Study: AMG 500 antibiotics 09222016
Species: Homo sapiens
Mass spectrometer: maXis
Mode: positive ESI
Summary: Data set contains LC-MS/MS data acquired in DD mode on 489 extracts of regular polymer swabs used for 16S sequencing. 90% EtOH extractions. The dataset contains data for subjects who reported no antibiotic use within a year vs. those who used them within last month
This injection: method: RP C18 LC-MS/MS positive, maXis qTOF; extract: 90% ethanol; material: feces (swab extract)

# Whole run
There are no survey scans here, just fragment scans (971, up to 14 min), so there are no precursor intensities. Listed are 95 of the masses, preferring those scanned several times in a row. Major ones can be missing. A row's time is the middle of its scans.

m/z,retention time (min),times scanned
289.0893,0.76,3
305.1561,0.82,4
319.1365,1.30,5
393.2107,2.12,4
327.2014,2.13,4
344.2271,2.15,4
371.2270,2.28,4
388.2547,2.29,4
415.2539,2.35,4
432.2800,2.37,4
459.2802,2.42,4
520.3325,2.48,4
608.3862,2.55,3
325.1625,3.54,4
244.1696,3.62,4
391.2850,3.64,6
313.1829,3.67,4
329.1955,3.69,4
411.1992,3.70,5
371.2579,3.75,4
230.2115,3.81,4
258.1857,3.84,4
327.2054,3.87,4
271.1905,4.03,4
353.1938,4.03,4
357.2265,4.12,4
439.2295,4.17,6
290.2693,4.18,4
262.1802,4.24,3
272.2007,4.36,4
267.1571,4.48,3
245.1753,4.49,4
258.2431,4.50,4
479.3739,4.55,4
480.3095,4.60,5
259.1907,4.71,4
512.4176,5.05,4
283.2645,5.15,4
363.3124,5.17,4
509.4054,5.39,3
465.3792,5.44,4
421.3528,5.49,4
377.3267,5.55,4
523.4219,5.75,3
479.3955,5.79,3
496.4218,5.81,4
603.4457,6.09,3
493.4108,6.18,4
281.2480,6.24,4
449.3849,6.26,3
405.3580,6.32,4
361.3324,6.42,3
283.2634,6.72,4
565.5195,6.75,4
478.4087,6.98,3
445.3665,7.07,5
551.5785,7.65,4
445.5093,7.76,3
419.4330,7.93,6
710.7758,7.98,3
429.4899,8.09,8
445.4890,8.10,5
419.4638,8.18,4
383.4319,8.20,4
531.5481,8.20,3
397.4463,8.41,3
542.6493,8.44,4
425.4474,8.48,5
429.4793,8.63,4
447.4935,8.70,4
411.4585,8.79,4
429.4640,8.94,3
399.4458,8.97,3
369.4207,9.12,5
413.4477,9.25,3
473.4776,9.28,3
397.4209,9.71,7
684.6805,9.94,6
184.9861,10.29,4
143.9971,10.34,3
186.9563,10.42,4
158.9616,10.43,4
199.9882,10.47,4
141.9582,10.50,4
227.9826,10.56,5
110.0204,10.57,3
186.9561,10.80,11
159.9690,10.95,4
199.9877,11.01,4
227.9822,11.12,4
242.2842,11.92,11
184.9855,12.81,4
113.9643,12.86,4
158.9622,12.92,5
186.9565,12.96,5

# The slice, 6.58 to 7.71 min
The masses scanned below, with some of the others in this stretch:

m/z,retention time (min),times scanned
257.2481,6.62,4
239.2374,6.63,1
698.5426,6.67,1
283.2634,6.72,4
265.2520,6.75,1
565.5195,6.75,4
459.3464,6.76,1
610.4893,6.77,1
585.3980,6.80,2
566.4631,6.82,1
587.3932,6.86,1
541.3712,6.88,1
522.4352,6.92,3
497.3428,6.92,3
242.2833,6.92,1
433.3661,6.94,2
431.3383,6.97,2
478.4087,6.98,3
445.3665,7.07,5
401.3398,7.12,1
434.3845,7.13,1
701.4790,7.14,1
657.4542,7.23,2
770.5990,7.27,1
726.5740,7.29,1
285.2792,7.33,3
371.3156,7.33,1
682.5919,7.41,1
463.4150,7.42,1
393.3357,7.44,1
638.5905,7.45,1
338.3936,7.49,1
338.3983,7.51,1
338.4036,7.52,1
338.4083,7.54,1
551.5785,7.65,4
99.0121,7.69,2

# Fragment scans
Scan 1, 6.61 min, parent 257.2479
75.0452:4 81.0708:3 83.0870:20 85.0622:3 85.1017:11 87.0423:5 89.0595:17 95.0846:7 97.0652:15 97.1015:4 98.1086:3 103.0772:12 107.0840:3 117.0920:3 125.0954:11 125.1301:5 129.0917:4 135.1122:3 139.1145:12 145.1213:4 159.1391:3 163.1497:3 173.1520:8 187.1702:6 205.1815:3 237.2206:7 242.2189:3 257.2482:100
The ion is C16H33O2+.

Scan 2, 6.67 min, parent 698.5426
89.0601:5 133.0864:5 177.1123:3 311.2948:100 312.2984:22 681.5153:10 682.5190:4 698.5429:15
[M+NH4]+ of C36H72O11; probably CCCCCCCCCCCCCCCCCC(=O)OCCOCCOCCOCCOCCOCCOCCOCCOCCO or a near isomer. (p = 0.70). Class: Fatty Acyls.
Fragment ions: m/z 698.5429 C36H76NO11+ (precursor); m/z 681.5153 C36H73O11+; m/z 311.2948 C20H39O2+; m/z 133.0864 C6H13O3+; m/z 89.0601 C4H9O2+

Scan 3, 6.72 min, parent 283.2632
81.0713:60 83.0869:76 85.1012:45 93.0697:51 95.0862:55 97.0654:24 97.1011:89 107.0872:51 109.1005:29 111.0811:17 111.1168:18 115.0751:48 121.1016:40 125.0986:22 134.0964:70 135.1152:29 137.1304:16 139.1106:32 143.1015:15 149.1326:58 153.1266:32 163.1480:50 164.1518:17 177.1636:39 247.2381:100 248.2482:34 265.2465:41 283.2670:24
The ion is C18H35O2+. Possibly formed in the source.

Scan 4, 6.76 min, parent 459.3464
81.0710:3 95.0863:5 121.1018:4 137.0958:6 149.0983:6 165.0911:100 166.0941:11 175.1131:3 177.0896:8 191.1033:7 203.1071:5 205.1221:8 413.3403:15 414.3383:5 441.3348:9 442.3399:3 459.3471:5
C29H47O4+; most likely C29H46O4 as [M+H]+. No structure assigned. (p = 0.70). Class: Prenol lipids.
Structure candidates for C29H46O4 [M+H]+, most likely first: CC(=CCCC(C)CCCC(C)CCCC1(C)CCc2c(C)c(O)c(C)c(C)c2O1)C(=O)O (in silico): 0.14; Cc1c(C)c2c(c(C=O)c1O)CCC(C)(C(=O)CCC(C)CCCC(C)CCCC(C)C)O2: 0.10; not listed: 0.76
Fragment ions: m/z 459.3471 C29H47O4+ (precursor); m/z 441.3348 C29H45O3+; m/z 413.3403 C28H45O2+; m/z 205.1221 C13H17O2+; m/z 203.1071 C13H15O2+; m/z 165.0911 C10H13O2+; m/z 137.0958 C9H13O+; m/z 95.0863 C7H11+

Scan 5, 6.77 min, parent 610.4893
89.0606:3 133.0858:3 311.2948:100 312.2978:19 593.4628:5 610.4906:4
[M+NH4]+ of C32H64O9; a weak lead is CCCCCCCCCCCCCCCCCC(=O)OCCOCCOCCOCCOCCOCCOCCO or something close to it. (p = 0.58). Class: Fatty Acyls.
Fragment ions: m/z 610.4906 C32H68NO9+ (precursor); m/z 593.4628 C32H65O9+; m/z 311.2948 C20H39O2+

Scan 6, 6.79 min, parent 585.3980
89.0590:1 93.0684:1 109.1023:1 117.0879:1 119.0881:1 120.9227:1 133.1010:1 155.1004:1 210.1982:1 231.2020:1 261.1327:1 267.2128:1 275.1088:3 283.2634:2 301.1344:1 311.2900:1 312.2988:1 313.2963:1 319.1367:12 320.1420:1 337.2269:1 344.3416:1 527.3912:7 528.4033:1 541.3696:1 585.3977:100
[M+Na]+ of C30H58O9; a weak lead is CCCCCCCCCCCCCCCCCC(=O)OCCOCCOCCOCCOCCOCC(=O)O or something close to it. (p = 0.68). Class: Carboxylic acids and derivatives.
Fragment ions: m/z 585.3977 C30H58NaO9+ (precursor); m/z 283.2634 C18H35O2+; m/z 275.1088 C10H20NaO7+; m/z 261.1327 C12H21O6+; m/z 133.1010 C10H13+; m/z 89.0590 C4H9O2+

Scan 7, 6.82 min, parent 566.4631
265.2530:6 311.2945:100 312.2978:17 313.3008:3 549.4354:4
[M+NH4]+ of C30H60O8; probably CCCCCCCCCCCCCCCCCC(=O)OCCOCCOCCOCCOCCOCCO or a near isomer. (p = 0.71). Class: Fatty Acyls.
Fragment ions: m/z 311.2945 C20H39O2+; m/z 265.2530 C18H33O+

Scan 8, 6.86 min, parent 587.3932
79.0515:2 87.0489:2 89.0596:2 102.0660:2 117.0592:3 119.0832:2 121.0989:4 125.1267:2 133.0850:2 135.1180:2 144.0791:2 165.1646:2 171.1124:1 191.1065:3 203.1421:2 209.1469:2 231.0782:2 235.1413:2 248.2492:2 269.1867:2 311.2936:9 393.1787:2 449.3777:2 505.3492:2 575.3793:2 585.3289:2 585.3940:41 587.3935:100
Appears at about the same time as scan 7, and together they fit one molecule, C30H60O8, as [M+NH4]+ there and [M+K]+ here. The ion is then C30H60KO8+.

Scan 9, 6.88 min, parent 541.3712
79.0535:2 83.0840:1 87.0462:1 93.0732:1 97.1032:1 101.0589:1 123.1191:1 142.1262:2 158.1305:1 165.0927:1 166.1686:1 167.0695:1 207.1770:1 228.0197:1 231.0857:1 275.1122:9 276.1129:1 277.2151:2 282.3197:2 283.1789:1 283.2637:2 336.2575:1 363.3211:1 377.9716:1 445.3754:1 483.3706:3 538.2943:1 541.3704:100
The ion is C28H54NaO8+. A better scan would help confirm this.

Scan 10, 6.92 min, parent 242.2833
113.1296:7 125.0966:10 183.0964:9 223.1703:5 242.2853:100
Best ion formula, uncertain: C16H36N+.

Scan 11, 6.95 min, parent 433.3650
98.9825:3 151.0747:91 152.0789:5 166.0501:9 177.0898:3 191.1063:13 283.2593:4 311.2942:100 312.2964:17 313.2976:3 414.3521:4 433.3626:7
Best ion formula, uncertain: C28H49O3+. (p = 0.54).
Structure candidates for C28H48O3 [M+H]+, most likely first: 13'-Hydroxy-gamma-tocopherol, Cc1c(O)cc2c(c1C)OC(C)(CCCC(C)CCCC(C)CCCC(C)CO)CC2: 0.12; CC1=C(C)C2(O)OC(C)(CCCC(C)CCCC(C)CCCC(C)C)CCC2=CC1=O: 0.06; beta-Tocopheryl quinone, CC1=CC(=O)C(C)=C(CCC(C)(O)CCCC(C)CCCC(C)CCCC(C)C)C1=O: 0.06; Cc1cc(O)c(C)c2c1OC(C)(CCCC(C)CCCC(C)CCCC(C)CO)CC2 (in silico): 0.05; not listed: 0.71
Fragment ions: m/z 433.3626 C28H49O3+ (precursor); m/z 311.2942 C20H39O2+; m/z 191.1063 C12H15O2+; m/z 151.0747 C9H11O2+

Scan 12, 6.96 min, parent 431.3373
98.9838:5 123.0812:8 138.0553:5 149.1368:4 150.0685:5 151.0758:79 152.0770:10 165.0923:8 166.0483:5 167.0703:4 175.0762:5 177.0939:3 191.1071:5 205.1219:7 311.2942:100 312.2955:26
Best ion formula, uncertain: C24H47O6+. A better scan would help confirm this. (p = 0.55).
Structure candidates for C24H46O6 [M+H]+, most likely first: 2-[2-(2-octadecanoyloxyethoxy)ethoxy]acetic acid, CCCCCCCCCCCCCCCCCC(=O)OCCOCCOCC(=O)O: 0.26; Sorbitan stearate, CCCCCCCCCCCCCCCCCC(=O)OCC(O)C1OCC(O)C1O: 0.03; not listed: 0.71
Fragment ions: m/z 311.2942 C20H39O2+; m/z 205.1219 C13H17O2+; m/z 191.1071 C12H15O2+; m/z 175.0762 C11H11O2+; m/z 151.0758 C9H11O2+; m/z 123.0812 C8H11O+

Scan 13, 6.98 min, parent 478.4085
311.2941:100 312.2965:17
The ion is C26H56NO6+. Some main peaks are unassigned, so the spectrum may be mixed.

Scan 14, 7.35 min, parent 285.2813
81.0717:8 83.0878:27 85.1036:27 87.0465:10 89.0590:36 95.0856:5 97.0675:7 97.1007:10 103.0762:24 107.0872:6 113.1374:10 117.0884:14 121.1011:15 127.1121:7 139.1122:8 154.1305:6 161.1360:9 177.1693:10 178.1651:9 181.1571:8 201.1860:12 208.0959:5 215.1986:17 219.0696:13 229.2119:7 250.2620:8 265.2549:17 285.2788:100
Low-mass fragments fit 103.0762 C5H11O2+. No confident formula. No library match.

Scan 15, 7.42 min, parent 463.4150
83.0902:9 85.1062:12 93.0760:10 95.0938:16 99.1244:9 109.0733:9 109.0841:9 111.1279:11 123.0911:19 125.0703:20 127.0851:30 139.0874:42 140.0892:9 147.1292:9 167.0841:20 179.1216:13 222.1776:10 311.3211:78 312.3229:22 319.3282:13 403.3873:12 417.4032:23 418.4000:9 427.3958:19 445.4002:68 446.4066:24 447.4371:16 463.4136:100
Low-mass fragments fit 139.0874 C7H11N2O+, 123.0911 C7H11N2+. No confident formula. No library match.

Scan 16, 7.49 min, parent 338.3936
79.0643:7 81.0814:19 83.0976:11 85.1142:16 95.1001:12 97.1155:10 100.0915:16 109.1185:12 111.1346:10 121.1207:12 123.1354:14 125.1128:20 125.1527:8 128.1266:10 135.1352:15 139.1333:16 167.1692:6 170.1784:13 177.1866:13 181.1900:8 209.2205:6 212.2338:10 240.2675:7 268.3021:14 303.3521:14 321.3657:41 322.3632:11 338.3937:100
Neutral losses: NH3 to 321.3657. No confident formula. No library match.

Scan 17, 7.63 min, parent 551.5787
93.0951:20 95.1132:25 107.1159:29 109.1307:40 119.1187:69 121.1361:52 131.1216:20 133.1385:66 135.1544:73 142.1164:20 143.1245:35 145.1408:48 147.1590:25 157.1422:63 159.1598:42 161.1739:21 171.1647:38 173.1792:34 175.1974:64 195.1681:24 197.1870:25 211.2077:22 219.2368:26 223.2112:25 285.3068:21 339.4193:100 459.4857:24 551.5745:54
Low-mass fragments fit 159.1598 C7H19N4+, 119.1187 C5H15N2O+. No confident formula. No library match.

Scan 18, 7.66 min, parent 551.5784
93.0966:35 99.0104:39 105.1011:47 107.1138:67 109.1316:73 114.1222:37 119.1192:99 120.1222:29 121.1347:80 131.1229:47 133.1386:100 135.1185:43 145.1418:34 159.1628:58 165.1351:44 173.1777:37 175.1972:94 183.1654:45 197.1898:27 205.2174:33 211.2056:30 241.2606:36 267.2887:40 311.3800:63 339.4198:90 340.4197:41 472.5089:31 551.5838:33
Low-mass fragments fit 105.1011 C4H13N2O+. No confident formula. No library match.

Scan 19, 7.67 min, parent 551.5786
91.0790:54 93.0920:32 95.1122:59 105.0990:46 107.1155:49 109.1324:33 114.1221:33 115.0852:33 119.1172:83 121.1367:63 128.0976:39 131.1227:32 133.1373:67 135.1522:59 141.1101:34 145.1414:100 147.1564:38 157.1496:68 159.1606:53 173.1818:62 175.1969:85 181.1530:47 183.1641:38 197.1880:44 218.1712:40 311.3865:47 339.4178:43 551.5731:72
Low-mass fragments fit 159.1606 C7H19N4+, 119.1172 C5H15N2O+. No confident formula. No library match.

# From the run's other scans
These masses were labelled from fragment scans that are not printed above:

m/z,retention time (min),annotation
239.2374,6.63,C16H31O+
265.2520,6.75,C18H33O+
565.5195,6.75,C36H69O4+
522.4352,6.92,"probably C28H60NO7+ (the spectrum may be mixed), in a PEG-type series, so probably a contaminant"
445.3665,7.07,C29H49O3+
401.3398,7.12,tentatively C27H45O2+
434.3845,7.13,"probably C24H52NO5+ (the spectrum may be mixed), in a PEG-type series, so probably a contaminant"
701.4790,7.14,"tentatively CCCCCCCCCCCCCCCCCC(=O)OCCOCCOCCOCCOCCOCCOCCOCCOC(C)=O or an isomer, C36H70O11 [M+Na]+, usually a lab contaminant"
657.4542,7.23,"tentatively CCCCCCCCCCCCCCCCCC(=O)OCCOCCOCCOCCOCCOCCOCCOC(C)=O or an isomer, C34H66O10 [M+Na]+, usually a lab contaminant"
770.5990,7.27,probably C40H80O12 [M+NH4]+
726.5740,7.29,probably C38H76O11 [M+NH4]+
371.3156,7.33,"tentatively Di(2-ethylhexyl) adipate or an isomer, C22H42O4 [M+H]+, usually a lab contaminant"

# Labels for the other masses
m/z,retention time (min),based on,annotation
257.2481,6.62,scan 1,probably C16H33O2+
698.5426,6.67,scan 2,"likely CCCCCCCCCCCCCCCCCC(=O)OCCOCCOCCOCCOCCOCCOCCOCCOCCO or an isomer, C36H72O11 [M+NH4]+, usually a lab contaminant"
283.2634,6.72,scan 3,probably C18H35O2+
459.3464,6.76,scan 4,probably C29H46O4 [M+H]+
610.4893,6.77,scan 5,"tentatively CCCCCCCCCCCCCCCCCC(=O)OCCOCCOCCOCCOCCOCCOCCO or an isomer, C32H64O9 [M+NH4]+, usually a lab contaminant"
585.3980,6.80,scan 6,"tentatively CCCCCCCCCCCCCCCCCC(=O)OCCOCCOCCOCCOCCOCC(=O)O or an isomer, C30H58O9 [M+Na]+, usually a lab contaminant"
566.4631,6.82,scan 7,"likely CCCCCCCCCCCCCCCCCC(=O)OCCOCCOCCOCCOCCOCCO or an isomer, C30H60O8 [M+NH4]+, usually a lab contaminant"
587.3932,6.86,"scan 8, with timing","probably [M+K]+ of the molecule that gives 566.4631 (likely CCCCCCCCCCCCCCCCCC(=O)OCCOCCOCCOCCOCCOCCO or an isomer), usually a lab contaminant"
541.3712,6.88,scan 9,probably C28H54NaO8+
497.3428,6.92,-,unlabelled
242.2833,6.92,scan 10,tentatively C16H36N+
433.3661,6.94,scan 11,tentatively C28H49O3+
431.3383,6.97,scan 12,tentatively C24H47O6+
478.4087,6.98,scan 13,"probably C26H56NO6+ (the spectrum may be mixed), in a PEG-type series, so probably a contaminant"
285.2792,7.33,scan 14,unlabelled
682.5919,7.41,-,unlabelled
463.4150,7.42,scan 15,unlabelled
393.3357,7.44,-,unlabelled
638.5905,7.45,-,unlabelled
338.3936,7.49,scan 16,unlabelled
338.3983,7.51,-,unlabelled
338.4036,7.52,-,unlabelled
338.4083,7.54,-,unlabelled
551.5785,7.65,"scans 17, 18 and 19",unlabelled
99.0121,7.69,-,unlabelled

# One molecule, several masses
- At 6.82 min, 2 masses probably come from one molecule, likely CCCCCCCCCCCCCCCCCC(=O)OCCOCCOCCOCCOCCOCCO or an isomer (C30H60O8), usually a lab contaminant: 566.4631 [M+NH4]+ and 587.3932 [M+K]+.